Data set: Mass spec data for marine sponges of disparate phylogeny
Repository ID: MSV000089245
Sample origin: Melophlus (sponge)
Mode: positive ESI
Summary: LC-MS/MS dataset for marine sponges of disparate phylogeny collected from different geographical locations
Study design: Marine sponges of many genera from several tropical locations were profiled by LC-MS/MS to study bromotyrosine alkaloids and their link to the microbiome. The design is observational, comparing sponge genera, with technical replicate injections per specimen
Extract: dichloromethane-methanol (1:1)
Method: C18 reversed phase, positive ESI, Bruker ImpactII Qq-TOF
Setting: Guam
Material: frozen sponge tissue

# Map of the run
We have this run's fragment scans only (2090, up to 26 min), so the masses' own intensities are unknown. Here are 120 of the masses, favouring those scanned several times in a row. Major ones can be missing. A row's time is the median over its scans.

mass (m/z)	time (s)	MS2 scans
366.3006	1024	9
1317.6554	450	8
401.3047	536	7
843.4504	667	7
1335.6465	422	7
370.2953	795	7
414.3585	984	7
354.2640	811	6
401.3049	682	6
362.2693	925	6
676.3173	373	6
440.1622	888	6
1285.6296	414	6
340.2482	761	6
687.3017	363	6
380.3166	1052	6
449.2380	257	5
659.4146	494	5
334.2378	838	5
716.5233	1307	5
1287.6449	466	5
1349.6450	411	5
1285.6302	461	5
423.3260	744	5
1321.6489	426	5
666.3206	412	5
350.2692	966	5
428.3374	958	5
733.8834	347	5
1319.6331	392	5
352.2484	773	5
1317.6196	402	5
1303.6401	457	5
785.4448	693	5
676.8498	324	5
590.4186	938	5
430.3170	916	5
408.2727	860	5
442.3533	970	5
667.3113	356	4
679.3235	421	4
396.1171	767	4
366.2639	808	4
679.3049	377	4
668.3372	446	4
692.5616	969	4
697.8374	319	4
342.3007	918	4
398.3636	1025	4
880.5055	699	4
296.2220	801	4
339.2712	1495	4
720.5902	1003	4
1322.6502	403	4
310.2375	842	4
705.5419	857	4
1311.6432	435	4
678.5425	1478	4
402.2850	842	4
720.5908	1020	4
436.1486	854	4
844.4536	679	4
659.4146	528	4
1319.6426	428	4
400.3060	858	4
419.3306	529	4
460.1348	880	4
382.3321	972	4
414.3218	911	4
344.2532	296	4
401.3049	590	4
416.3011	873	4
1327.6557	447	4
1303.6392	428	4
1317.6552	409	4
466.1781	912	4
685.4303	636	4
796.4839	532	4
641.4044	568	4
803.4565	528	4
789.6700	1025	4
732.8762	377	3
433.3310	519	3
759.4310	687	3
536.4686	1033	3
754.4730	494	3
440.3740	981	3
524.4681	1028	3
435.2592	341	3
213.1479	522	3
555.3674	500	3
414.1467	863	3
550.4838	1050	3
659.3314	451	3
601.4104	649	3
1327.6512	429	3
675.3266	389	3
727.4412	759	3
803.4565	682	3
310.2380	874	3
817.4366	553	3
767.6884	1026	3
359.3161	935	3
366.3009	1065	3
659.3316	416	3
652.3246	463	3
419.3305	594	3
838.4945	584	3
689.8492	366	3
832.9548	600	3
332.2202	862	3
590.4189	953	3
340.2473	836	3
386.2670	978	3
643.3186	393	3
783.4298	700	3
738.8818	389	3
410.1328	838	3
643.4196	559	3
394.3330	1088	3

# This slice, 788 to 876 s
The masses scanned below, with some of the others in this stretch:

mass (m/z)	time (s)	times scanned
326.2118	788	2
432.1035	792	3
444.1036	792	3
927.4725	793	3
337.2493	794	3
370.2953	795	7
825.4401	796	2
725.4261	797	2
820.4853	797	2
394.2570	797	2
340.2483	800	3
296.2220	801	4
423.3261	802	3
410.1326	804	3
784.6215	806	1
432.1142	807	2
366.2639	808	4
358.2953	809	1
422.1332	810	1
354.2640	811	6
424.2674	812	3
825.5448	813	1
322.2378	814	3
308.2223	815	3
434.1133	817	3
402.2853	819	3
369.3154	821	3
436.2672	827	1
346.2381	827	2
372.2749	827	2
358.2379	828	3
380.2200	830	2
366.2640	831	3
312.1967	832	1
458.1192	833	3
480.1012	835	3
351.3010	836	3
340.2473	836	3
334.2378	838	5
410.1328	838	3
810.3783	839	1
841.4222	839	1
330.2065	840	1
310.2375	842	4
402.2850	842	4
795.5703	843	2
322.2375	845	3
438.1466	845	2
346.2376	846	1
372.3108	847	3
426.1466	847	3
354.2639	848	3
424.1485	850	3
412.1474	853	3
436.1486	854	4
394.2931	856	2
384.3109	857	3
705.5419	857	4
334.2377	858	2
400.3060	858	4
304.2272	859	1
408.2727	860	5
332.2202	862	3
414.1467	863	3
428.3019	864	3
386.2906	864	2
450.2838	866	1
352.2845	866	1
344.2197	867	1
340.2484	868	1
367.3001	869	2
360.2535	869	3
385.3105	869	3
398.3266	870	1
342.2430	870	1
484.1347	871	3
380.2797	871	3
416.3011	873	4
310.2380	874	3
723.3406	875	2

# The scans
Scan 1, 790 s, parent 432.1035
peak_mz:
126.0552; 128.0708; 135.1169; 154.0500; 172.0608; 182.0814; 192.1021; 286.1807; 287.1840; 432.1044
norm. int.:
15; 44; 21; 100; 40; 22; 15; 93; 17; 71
Small ions: 135.1169 C10H15+.

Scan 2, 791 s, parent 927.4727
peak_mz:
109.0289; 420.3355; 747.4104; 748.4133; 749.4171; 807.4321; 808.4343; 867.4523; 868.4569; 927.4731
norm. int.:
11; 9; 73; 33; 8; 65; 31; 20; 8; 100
Likely formula C48H72O16 ([M+Na]+, ion C48H72NaO16+). (p = 0.97).
Peak assignments: 927.4731 precursor; 109.0289 C6H5O2+

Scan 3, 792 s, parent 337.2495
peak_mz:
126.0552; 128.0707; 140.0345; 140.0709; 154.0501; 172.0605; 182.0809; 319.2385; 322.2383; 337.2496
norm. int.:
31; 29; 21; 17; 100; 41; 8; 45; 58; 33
Tentative composition C19H33N2O3+. (p = 0.65).
Peak assignments: 337.2496 precursor; 319.2385 C19H31N2O2+ loss of H2O; 182.0809 C9H12NO3+; 154.0501 C7H8NO3+; 140.0709 C7H10NO2+; 140.0345 C6H6NO3+; 128.0707 C6H10NO2+

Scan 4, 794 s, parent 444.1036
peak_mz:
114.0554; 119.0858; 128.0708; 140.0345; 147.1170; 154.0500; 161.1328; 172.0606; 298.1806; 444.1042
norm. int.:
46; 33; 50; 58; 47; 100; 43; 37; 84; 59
Small ions: 161.1328 C12H17+, 147.1170 C11H15+, 119.0858 C9H11+, 114.0554 C5H8NO2+.

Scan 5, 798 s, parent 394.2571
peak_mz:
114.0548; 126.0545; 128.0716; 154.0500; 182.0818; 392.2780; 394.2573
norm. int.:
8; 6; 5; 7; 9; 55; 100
Small ions: 128.0716 C6H10NO2+, 114.0548 C5H8NO2+.

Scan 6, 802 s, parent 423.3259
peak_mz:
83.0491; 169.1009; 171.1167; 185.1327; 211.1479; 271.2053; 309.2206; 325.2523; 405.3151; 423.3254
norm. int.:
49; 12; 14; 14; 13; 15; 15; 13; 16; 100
Tentative composition C29H43O2+. (p = 0.79).
Peak assignments: 423.3254 precursor; 405.3151 C29H41O+ loss of H2O; 325.2523 C23H33O+ loss of C6H10O; 309.2206 C22H29O+; 271.2053 C19H27O+; 211.1479 C16H19+; 185.1327 C14H17+; 171.1167 C13H15+; 169.1009 C13H13+; 83.0491 C5H7O+

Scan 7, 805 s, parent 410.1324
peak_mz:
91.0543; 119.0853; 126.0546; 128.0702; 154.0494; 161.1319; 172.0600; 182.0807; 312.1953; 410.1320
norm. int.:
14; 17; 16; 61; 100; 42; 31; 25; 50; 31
Small ions: 91.0543 C7H7+.

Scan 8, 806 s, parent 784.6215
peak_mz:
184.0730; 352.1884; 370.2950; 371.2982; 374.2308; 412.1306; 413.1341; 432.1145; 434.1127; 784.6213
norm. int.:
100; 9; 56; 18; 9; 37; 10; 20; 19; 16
Tentative composition C45H87NO7P+. (p = 0.58).
Peak assignments: 784.6213 precursor; 370.2950 C21H40NO4+; 184.0730 C5H15NO4P+

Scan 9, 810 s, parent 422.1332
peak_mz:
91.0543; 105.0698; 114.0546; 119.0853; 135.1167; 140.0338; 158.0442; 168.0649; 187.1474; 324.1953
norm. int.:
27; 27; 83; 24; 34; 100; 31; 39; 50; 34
Small ions: 135.1167 C10H15+, 105.0698 C8H9+, 91.0543 C7H7+. Possible markers: 91.0543 (benzyl or tropylium). Tentative formulas, best first: C22H20N3O6+ 0.47.

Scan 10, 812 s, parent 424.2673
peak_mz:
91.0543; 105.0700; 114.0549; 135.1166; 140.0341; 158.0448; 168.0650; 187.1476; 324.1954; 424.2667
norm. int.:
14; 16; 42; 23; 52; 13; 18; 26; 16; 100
Small ions: 140.0341 C6H6NO3+, 114.0549 C5H8NO2+, 105.0700 C8H9+, 91.0543 C7H7+. Possible markers: 91.0543 (benzyl or tropylium). Tentative formulas, best first: C23H38NO6+ 0.38.

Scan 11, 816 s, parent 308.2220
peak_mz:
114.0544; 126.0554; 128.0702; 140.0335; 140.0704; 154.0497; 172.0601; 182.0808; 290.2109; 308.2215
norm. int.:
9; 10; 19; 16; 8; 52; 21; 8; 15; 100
Likely formula C18H29NO3 ([M+H]+, ion C18H30NO3+). (p = 0.87).
Peak assignments: 308.2215 precursor; 290.2109 C18H28NO2+ loss of H2O; 182.0808 C9H12NO3+; 154.0497 C7H8NO3+; 140.0704 C7H10NO2+; 140.0335 C6H6NO3+; 128.0702 C6H10NO2+; 114.0544 C5H8NO2+

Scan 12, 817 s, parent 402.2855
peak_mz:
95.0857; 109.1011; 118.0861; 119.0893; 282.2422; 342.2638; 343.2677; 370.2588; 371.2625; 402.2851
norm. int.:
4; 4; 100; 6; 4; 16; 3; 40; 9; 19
Tentative composition C21H40NO6+. (p = 0.61).
Peak assignments: 402.2851 precursor; 370.2588 C20H36NO5+ loss of CH4O; 342.2638 C19H36NO4+ loss of C2H4O2; 282.2422 C17H32NO2+; 118.0861 C5H12NO2+; 95.0857 C7H11+

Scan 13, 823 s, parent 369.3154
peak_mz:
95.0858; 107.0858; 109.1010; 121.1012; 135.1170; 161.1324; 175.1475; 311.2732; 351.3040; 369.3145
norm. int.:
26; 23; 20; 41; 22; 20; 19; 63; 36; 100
Tentative composition C26H41O+. This ion alone may not settle the call. (p = 0.62).
Peak assignments: 369.3145 precursor; 351.3040 C26H39+ loss of H2O; 311.2732 C23H35+ loss of C3H6O; 175.1475 C13H19+; 161.1324 C12H17+; 135.1170 C10H15+; 121.1012 C9H13+; 109.1010 C8H13+; 107.0858 C8H11+; 95.0858 C7H11+

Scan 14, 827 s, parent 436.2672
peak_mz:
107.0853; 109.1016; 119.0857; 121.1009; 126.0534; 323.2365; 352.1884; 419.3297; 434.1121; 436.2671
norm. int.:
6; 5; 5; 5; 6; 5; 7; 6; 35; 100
Small ions: 119.0857 C9H11+, 109.1016 C8H13+.

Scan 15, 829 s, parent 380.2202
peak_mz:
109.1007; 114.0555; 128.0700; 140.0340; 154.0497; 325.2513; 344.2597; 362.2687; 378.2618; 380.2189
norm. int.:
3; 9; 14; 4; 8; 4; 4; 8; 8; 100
Likely formula C22H31NO3 ([M+Na]+, ion C22H31NNaO3+). This ion alone may not settle the call. (p = 0.89).
Peak assignments: 380.2189 precursor; 154.0497 C7H8NO3+; 140.0340 C6H6NO3+; 128.0700 C6H10NO2+; 114.0555 C5H8NO2+; 109.1007 C8H13+

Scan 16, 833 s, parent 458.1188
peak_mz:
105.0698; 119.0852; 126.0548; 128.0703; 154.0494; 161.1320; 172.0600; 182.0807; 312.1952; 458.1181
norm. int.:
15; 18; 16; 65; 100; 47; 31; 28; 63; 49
Small ions: 105.0698 C8H9+.

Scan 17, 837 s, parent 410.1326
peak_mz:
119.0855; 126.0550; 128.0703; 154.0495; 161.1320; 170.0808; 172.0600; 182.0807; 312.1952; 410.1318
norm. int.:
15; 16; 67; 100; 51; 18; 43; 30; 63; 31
Small ions: 119.0855 C9H11+.

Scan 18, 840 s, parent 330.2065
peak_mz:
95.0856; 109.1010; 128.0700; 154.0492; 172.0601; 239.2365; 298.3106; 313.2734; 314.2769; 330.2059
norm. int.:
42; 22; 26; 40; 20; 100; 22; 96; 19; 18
Small ions: 95.0856 C7H11+.

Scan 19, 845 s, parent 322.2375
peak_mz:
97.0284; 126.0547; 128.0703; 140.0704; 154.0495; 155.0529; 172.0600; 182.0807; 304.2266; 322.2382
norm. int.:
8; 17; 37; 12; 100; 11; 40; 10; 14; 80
Likely formula C19H31NO3 ([M+H]+, ion C19H32NO3+). (p = 0.76).
Peak assignments: 322.2382 precursor; 304.2266 C19H30NO2+ loss of H2O; 182.0807 C9H12NO3+; 154.0495 C7H8NO3+; 140.0704 C7H10NO2+; 128.0703 C6H10NO2+; 97.0284 C5H5O2+

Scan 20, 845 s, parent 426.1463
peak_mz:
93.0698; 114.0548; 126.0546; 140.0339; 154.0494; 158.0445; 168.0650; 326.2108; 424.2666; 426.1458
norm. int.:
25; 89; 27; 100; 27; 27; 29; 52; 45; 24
Small ions: 114.0548 C5H8NO2+, 93.0698 C7H9+.

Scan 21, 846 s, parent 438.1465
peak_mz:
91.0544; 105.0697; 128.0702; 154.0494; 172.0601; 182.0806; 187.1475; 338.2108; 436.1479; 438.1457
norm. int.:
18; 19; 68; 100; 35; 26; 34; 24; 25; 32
Small ions: 91.0544 C7H7+. Possible markers: 91.0544 (benzyl or tropylium). Tentative formulas, best first: C23H24N3O4S+ 0.15.

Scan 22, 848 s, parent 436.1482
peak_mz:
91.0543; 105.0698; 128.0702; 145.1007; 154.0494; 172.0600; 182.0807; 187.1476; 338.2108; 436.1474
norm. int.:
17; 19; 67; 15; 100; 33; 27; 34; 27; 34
Small ions: 105.0698 C8H9+, 91.0543 C7H7+. Possible markers: 91.0543 (benzyl or tropylium). Tentative formulas, best first: C17H26NO12+ 0.46; C23H22N3O6+ 0.26.

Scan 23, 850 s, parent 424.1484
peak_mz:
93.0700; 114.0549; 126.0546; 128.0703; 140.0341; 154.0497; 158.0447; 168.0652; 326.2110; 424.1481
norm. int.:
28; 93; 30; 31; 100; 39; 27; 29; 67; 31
Small ions: 140.0341 C6H6NO3+, 114.0549 C5H8NO2+, 93.0700 C7H9+.

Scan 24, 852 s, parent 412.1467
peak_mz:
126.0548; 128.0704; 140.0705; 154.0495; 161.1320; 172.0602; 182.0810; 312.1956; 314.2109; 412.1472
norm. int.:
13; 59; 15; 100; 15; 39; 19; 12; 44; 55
No annotation.

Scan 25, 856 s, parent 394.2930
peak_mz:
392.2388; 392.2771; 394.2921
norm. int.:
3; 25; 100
Composition C21H41NNaO4+; not identified further. This ion alone may not settle the call.

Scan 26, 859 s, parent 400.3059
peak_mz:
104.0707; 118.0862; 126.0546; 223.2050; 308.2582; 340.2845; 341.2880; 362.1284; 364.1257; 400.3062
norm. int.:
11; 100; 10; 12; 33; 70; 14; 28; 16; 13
Composition C22H42NO5+; not identified further. This scan alone may not settle the call. (p = 0.96).
Peak assignments: 400.3062 precursor; 340.2845 C20H38NO3+ loss of C2H4O2; 308.2582 C19H34NO2+ loss of C3H8O3; 223.2050 C15H27O+; 118.0862 C5H12NO2+; 104.0707 C4H10NO2+

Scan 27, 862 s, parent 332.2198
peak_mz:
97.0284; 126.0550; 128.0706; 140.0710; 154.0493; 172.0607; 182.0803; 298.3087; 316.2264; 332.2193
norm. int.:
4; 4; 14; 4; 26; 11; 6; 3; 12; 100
[M+Na]+ of C18H31NO3; probably CCCCCCCCCCCC(=O)c1c(O)c(C)n(C)c1O or a near isomer. This ion alone may not settle the call. (p = 0.75).
Peak assignments: 332.2193 precursor; 182.0803 C9H12NO3+; 154.0493 C7H8NO3+; 140.0710 C7H10NO2+; 128.0706 C6H10NO2+; 97.0284 C5H5O2+

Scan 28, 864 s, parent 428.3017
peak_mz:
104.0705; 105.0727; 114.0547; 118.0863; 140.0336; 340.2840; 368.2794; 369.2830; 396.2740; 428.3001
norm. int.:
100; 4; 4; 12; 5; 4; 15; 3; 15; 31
Tentative composition C23H42NO6+. (p = 0.65).
Peak assignments: 428.3001 precursor; 396.2740 C22H38NO5+ loss of CH4O; 368.2794 C21H38NO4+ loss of C2H4O2; 340.2840 C20H38NO3+ loss of C3H4O3; 140.0336 C6H6NO3+; 118.0863 C5H12NO2+; 114.0547 C5H8NO2+; 104.0705 C4H10NO2+

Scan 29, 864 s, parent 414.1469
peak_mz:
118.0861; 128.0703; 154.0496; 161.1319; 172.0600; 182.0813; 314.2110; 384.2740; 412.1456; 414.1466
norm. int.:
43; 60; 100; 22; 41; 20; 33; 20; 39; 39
Small ions: 118.0861 C5H12NO2+.

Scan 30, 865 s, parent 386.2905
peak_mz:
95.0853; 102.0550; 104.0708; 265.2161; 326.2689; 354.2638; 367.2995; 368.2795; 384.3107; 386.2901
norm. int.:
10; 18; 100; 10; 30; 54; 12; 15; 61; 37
Likely formula C21H39NO5 ([M+H]+, ion C21H40NO5+). (p = 0.79).
Peak assignments: 386.2901 precursor; 368.2795 C21H38NO4+ loss of H2O; 354.2638 C20H36NO4+ loss of CH4O; 326.2689 C19H36NO3+ loss of C2H4O2; 265.2161 C17H29O2+; 104.0708 C4H10NO2+; 102.0550 C4H8NO2+; 95.0853 C7H11+

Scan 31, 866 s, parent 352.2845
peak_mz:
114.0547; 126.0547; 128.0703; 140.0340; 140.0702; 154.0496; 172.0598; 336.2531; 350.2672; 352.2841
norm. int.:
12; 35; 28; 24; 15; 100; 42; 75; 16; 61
Likely formula C21H37NO3 ([M+H]+, ion C21H38NO3+). (p = 0.80).
Structure candidates for C21H37NO3 [M+H]+, most likely first: CC(C)CCC(C)CCCCCCCCC(O)=C1C(=O)CN(C)C1=O, p=0.06; melophlin Q, CC(C)CCCCCCCCCCCC(O)=C1C(=O)C(C)N(C)C1=O, p=0.05; CC(C)CCCCCCCCCCCCC(O)=C1C(=O)CN(C)C1=O, p=0.04; CCC(C)CCCCCCCCCCCC(O)=C1C(=O)CN(C)C1=O, p=0.03; other, p=0.82
Peak assignments: 352.2841 precursor; 336.2531 C20H34NO3+ loss of CH4; 154.0496 C7H8NO3+; 140.0702 C7H10NO2+; 140.0340 C6H6NO3+; 128.0703 C6H10NO2+; 114.0547 C5H8NO2+

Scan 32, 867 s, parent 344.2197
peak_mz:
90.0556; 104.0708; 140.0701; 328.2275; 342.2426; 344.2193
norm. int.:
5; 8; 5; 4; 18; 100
Composition C19H31NNaO3+; not identified further. This ion alone may not settle the call.

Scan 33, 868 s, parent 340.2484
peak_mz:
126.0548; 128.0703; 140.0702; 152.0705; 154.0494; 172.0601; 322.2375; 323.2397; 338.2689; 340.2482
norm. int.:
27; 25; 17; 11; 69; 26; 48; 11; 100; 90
Likely formula C19H33NO4 ([M+H]+, ion C19H34NO4+). (p = 0.77).
Peak assignments: 340.2482 precursor; 322.2375 C19H32NO3+ loss of H2O; 172.0601 C7H10NO4+; 154.0494 C7H8NO3+; 152.0705 C8H10NO2+; 140.0702 C7H10NO2+; 128.0703 C6H10NO2+

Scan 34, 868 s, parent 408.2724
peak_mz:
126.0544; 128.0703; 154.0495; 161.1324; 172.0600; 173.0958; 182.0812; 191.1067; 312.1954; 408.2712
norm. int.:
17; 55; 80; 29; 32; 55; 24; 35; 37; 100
Comes out with scan 30, and the two masses fit one molecule, C21H39NO5, as [M+H]+ there and [M+Na]+ here. The ion is then C21H39NNaO5+.
Peak assignments: 408.2712 precursor; 191.1067 C12H15O2+; 182.0812 C9H12NO3+; 173.0958 C12H13O+; 172.0600 C7H10NO4+; 161.1324 C12H17+; 154.0495 C7H8NO3+; 128.0703 C6H10NO2+

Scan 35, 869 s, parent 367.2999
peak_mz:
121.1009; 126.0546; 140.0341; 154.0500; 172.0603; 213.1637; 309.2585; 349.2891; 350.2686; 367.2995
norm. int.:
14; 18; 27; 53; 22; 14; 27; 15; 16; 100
Composition C26H39O+; not identified further. This ion alone may not settle the call. (p = 0.93).
Peak assignments: 367.2995 precursor; 349.2891 C26H37+ loss of H2O; 309.2585 C23H33+ loss of C3H6O; 213.1637 C16H21+; 121.1009 C9H13+

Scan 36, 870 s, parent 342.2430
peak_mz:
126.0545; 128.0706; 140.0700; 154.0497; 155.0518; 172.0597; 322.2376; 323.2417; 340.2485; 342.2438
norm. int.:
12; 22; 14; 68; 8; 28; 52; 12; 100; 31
Composition C22H32NO2+; not identified further. This ion alone may not settle the call. Some main peaks are unassigned, so the spectrum may be mixed.

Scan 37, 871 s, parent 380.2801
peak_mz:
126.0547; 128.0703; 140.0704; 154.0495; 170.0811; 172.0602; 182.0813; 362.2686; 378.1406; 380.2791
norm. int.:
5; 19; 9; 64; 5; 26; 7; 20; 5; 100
Likely formula C22H37NO4 ([M+H]+, ion C22H38NO4+). (p = 0.86).
Peak assignments: 380.2791 precursor; 362.2686 C22H36NO3+ loss of H2O; 182.0813 C9H12NO3+; 172.0602 C7H10NO4+; 170.0811 C8H12NO3+; 154.0495 C7H8NO3+; 140.0704 C7H10NO2+; 128.0703 C6H10NO2+

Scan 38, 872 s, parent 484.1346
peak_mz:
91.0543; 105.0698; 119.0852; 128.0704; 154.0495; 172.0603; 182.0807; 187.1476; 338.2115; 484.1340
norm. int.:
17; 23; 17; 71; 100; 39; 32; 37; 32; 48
Small ions: 105.0698 C8H9+, 91.0543 C7H7+. Possible markers: 91.0543 (benzyl or tropylium). Tentative formulas, best first: C23H22N3O9+ 0.31; C28H22NO7+ 0.29; C26H23NNaO7+ 0.09.

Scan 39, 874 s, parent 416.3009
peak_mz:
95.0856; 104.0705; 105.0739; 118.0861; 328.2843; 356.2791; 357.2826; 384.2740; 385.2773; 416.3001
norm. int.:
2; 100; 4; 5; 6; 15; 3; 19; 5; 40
Tentative composition C22H42NO6+. (p = 0.69).
Peak assignments: 416.3001 precursor; 384.2740 C21H38NO5+ loss of CH4O; 356.2791 C20H38NO4+ loss of C2H4O2; 328.2843 C19H38NO3+ loss of C3H4O3; 118.0861 C5H12NO2+; 104.0705 C4H10NO2+

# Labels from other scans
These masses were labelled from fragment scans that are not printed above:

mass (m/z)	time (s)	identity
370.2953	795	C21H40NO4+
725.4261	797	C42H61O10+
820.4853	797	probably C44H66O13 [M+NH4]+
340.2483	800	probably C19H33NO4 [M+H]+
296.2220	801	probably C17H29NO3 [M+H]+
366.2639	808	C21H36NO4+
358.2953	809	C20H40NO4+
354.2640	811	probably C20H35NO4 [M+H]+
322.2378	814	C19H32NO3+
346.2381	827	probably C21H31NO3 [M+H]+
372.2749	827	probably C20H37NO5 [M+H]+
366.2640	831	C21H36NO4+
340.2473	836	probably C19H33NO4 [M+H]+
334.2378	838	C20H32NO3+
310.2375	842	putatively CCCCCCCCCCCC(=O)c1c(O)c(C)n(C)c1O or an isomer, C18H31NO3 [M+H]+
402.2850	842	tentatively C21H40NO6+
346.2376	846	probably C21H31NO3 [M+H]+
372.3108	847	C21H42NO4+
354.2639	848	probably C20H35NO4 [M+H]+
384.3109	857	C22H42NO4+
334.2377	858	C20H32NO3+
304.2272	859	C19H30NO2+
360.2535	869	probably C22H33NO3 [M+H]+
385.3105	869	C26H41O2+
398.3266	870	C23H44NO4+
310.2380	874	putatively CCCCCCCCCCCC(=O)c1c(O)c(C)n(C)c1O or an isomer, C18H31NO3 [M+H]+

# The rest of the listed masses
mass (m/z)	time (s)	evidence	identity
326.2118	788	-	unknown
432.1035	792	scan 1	unknown
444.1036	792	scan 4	unknown
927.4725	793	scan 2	probably C48H72O16 [M+Na]+
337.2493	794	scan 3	tentatively C19H33N2O3+
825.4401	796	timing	probably [M+Na]+ of the molecule that gives 820.4853 (C44H66O13)
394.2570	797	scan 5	unknown
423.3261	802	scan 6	tentatively C29H43O2+
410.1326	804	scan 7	unknown
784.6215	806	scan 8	tentatively C45H87NO7P+
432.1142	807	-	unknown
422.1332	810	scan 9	unknown
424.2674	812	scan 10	unknown
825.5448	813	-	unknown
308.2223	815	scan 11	probably C18H29NO3 [M+H]+
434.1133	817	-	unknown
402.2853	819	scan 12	tentatively C21H40NO6+
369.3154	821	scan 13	tentatively C26H41O+
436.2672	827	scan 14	unknown
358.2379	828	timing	probably [M+H]+ of the molecule that gives 380.2200 (C22H31NO3)
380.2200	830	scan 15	probably C22H31NO3 [M+Na]+
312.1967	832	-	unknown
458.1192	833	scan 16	unknown
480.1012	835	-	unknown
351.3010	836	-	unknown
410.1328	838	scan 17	unknown
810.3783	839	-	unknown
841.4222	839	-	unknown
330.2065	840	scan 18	unknown
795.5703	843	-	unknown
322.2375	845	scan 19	probably C19H31NO3 [M+H]+
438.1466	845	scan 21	unknown
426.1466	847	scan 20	unknown
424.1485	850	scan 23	unknown
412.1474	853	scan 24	unknown
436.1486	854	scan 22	unknown
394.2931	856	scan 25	probably C21H41NNaO4+
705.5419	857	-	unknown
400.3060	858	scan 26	probably C22H42NO5+
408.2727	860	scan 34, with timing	probably [M+Na]+ of the molecule that gives 386.2906 (C21H39NO5)
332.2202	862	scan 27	likely CCCCCCCCCCCC(=O)c1c(O)c(C)n(C)c1O or an isomer, C18H31NO3 [M+Na]+
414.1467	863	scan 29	unknown
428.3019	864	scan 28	tentatively C23H42NO6+
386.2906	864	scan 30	probably C21H39NO5 [M+H]+
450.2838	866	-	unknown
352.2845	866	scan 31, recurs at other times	probably C21H37NO3 [M+H]+ (perhaps background, or a peak's tail)
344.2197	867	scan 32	probably C19H31NNaO3+
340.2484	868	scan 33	probably C19H33NO4 [M+H]+
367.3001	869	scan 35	probably C26H39O+
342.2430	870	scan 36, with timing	probably [M+H-H2O]+ of the molecule that gives 360.2535 (C22H33NO3)
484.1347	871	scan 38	unknown
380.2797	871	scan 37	probably C22H37NO4 [M+H]+
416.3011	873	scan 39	tentatively C22H42NO6+
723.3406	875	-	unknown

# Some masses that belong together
- At 797 s, 2 masses probably come from one molecule, C44H66O13: 820.4853 [M+NH4]+ and 825.4401 [M+Na]+.
- At 830 s, 2 masses probably come from one molecule, C22H31NO3: 380.2200 [M+Na]+ and 358.2379 [M+H]+.
- At 864 s, 2 masses probably come from one molecule, C21H39NO5: 386.2906 [M+H]+ and 408.2727 [M+Na]+.
- At 869 s, 2 masses probably come from one molecule, C22H33NO3: 360.2535 [M+H]+ and 342.2430 [M+H-H2O]+.